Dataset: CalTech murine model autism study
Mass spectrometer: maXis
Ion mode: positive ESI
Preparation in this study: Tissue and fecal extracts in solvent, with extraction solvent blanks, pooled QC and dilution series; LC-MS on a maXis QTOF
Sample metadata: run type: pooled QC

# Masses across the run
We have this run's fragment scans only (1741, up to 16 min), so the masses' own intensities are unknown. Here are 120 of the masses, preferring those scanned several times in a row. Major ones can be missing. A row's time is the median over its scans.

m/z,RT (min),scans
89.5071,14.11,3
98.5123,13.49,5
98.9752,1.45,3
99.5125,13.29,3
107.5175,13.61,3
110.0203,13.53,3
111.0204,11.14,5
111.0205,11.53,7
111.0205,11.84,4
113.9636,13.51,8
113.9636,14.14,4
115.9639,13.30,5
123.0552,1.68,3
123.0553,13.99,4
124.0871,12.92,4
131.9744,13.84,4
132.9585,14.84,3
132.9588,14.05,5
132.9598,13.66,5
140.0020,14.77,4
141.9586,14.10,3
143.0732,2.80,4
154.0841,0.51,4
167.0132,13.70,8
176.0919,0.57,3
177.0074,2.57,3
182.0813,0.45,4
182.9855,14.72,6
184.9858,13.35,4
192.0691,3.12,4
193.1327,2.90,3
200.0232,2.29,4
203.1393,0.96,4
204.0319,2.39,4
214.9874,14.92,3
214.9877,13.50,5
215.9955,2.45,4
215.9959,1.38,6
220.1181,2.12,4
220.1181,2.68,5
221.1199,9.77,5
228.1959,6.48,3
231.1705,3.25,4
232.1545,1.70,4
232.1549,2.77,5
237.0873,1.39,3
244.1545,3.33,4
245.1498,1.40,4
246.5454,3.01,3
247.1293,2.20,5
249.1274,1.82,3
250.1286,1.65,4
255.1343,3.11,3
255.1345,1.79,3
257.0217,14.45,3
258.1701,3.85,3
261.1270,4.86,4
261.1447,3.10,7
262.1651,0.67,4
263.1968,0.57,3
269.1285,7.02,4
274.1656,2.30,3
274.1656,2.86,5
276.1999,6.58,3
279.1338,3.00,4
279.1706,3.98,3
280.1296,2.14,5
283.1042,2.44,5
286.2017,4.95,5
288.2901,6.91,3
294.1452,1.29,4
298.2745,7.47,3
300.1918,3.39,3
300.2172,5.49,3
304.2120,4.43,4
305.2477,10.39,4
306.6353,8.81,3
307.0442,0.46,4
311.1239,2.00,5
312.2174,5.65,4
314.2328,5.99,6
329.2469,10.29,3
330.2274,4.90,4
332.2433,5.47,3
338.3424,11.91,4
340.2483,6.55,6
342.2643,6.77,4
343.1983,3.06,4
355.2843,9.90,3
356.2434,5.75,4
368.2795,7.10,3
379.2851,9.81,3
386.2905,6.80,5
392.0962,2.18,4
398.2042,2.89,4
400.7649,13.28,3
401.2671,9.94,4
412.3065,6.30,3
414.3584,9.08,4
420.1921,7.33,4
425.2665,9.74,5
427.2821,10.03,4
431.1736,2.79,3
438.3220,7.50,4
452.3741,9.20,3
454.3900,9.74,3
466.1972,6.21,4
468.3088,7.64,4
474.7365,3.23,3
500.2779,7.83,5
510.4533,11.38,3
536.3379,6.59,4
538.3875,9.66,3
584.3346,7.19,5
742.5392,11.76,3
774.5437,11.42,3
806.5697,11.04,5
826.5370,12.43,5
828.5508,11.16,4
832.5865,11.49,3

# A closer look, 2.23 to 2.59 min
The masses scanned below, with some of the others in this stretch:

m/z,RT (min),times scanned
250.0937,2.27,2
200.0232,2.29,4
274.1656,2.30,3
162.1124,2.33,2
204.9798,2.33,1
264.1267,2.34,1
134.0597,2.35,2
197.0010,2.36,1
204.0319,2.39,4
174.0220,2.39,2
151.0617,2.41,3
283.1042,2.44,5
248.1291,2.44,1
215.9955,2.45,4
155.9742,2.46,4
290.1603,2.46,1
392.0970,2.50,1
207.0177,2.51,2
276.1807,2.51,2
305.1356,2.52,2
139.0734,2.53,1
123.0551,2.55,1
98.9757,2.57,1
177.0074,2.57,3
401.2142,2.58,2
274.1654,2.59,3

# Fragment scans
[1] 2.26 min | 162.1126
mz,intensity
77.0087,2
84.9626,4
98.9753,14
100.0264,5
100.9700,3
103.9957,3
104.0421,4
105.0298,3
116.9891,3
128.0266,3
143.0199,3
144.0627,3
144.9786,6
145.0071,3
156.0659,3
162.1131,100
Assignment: Best ion formula, uncertain: C7H16NO3+. This scan alone may not settle the call.

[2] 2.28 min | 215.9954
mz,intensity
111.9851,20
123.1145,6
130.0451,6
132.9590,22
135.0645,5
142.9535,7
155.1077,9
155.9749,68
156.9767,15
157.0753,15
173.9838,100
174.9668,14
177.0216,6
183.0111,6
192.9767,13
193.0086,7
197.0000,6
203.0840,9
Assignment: Likely inorganic or metal-containing ion. This scan alone may not settle the call.

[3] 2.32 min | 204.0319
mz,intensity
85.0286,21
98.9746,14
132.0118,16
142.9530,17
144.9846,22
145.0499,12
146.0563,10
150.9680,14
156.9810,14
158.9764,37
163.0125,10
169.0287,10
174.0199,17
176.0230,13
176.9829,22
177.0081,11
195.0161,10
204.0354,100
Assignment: Small ions: 85.0286 C4H5O2+.

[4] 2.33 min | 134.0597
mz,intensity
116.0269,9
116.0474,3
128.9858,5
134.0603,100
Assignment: Best ion formula, uncertain: C8H8NO+. May be an in-source fragment.

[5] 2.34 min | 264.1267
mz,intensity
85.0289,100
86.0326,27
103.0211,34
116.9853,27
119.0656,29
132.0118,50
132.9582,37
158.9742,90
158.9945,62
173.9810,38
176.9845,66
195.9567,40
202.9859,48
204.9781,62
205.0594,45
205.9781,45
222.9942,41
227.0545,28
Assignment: Small ions: 85.0289 C4H5O2+.

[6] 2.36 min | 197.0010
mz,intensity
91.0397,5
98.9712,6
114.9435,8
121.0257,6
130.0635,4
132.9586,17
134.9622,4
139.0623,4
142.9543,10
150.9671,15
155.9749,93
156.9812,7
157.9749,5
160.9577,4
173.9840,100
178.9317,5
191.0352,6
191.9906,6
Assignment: Likely inorganic or metal-containing ion.

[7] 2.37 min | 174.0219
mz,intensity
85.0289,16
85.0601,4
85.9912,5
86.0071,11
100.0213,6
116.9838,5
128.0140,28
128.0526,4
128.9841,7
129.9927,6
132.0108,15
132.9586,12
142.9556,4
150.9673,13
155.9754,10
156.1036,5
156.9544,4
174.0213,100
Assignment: Best ion formula, uncertain: C6H8NO3S+.

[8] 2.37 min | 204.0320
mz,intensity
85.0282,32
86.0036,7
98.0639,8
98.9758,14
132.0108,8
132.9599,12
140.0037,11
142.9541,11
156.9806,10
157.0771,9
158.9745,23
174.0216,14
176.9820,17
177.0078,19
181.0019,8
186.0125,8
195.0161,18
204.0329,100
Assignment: Neutral losses: CH2O to 174.0216, C2H7N to 158.9745. Small ions: 85.0282 C4H5O2+.

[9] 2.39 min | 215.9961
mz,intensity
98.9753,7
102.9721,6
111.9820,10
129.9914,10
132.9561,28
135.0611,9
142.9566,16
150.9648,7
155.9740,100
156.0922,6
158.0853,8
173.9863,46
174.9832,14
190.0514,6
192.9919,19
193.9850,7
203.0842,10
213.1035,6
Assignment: Likely inorganic or metal-containing ion. This scan alone may not settle the call.

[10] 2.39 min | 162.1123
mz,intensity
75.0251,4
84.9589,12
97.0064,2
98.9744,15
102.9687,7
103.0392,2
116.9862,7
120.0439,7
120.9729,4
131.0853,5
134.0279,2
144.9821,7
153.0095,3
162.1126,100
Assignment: Best ion formula, uncertain: C7H16NO3+. This scan alone may not settle the call.

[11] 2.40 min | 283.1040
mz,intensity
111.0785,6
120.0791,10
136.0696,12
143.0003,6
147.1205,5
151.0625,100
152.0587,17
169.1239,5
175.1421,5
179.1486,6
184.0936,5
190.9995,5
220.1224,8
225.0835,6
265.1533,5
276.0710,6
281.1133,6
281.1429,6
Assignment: C11H15N4O5+; most likely C11H14N4O5 as [M+H]+. No structure assigned. This scan alone may not settle the call.
Assigned peaks: m/z 152.0587 C7H8N2O2+•

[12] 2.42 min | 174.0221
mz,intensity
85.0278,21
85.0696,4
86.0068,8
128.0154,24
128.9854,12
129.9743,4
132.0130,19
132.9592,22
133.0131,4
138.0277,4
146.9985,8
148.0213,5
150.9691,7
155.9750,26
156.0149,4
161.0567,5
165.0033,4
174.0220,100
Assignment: Best ion formula, uncertain: C6H8NO3S+.

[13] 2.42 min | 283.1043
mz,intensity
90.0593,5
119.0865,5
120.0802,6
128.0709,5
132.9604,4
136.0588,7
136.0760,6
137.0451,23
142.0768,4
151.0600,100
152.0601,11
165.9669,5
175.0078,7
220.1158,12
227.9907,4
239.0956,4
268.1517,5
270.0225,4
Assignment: Best ion formula, uncertain: C11H15N4O5+.
Assigned peaks: m/z 151.0600 C5H11O5+; m/z 136.0760 C8H10NO+; m/z 128.0709 C6H10NO2+; m/z 120.0802 C8H10N+; m/z 119.0865 C9H11+

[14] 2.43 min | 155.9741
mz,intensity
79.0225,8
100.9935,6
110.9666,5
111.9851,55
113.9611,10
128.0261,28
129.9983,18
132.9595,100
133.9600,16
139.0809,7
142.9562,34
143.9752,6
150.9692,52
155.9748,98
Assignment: Likely inorganic or metal-containing ion.

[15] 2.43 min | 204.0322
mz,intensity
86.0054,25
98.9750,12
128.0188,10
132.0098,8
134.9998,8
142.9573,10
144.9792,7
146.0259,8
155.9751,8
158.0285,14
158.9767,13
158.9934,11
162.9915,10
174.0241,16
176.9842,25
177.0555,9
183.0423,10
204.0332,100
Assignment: Not annotated.

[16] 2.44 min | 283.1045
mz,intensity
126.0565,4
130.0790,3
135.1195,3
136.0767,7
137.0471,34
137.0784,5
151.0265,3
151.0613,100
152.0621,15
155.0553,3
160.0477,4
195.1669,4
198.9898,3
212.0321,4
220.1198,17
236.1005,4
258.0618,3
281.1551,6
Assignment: Best ion formula, uncertain: C11H15N4O5+.
Assigned peaks: m/z 151.0613 C6H7N4O+; m/z 137.0471 C7H7NO2+•; m/z 136.0767 C8H10NO+

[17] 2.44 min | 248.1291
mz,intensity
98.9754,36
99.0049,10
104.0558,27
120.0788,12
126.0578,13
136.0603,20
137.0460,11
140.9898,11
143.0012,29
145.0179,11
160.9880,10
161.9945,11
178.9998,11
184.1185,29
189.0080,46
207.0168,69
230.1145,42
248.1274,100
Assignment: Not annotated.

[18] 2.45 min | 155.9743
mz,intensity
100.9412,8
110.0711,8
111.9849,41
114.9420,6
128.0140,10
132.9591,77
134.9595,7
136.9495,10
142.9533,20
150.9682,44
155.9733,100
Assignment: Likely inorganic or metal-containing ion.

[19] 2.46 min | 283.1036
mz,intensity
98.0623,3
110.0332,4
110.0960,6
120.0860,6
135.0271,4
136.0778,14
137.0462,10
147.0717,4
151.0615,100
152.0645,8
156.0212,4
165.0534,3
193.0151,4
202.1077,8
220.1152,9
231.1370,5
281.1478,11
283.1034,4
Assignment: C11H15N4O5+; most likely C11H14N4O5 as [M+H]+. No structure assigned.
Assigned peaks: m/z 283.1034 precursor; m/z 151.0615 C6H7N4O+; m/z 137.0462 C5H5N4O+; m/z 110.0960 C7H12N+

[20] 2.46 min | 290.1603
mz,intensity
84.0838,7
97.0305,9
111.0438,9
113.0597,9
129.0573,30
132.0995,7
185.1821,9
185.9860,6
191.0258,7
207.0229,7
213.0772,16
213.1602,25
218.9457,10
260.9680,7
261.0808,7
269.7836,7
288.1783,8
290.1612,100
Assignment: Best ion formula, uncertain: C13H24NO6+. This spectrum alone may not be enough to confirm it.

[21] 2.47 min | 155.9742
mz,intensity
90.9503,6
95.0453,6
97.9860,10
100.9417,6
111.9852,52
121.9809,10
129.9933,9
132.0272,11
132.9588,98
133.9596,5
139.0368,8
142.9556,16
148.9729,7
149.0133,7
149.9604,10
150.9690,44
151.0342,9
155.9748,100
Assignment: Likely inorganic or metal-containing ion.

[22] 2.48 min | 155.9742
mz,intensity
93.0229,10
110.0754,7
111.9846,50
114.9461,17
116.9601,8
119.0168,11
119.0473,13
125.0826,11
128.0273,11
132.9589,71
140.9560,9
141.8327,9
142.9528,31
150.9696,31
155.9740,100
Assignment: Likely inorganic or metal-containing ion.

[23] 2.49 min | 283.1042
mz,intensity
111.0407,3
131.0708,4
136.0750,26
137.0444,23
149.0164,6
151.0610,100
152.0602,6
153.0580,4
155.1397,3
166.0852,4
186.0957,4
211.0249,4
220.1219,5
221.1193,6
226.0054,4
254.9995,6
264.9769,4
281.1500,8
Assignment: Best ion formula, uncertain: C11H15N4O5+.
Assigned peaks: m/z 151.0610 C6H7N4O+; m/z 137.0444 C4H9O5+; m/z 136.0750 C8H10NO+; m/z 131.0708 C6H11O3+

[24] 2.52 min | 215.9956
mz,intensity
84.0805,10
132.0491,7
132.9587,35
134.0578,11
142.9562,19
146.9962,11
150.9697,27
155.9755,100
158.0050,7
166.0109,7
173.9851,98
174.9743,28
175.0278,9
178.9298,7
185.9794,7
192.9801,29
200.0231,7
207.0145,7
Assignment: Likely inorganic or metal-containing ion.

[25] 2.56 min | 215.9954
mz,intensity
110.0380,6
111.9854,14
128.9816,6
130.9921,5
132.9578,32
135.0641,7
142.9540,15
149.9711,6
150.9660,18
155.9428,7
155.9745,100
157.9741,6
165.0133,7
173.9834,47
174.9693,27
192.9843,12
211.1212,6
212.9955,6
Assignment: Likely inorganic or metal-containing ion.

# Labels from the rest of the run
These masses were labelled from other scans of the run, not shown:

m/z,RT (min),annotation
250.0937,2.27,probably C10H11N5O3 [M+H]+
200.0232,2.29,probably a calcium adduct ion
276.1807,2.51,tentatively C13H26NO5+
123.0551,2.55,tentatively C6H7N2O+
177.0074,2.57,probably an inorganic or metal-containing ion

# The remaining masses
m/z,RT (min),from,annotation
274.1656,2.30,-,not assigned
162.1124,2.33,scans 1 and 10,tentatively C7H16NO3+
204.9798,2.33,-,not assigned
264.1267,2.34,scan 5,not assigned
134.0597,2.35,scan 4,tentatively C8H8NO+
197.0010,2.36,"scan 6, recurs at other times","probably an inorganic or metal-containing ion (perhaps background, or a peak's tail)"
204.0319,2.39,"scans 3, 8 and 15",not assigned
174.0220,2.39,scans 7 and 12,tentatively C6H8NO3S+
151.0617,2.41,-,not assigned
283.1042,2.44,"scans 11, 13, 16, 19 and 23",probably C11H14N4O5 [M+H]+
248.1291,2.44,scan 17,not assigned
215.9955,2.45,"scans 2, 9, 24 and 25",probably an inorganic or metal-containing ion
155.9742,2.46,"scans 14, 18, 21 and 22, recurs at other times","probably an inorganic or metal-containing ion (perhaps background, or a peak's tail)"
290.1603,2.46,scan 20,tentatively C13H24NO6+
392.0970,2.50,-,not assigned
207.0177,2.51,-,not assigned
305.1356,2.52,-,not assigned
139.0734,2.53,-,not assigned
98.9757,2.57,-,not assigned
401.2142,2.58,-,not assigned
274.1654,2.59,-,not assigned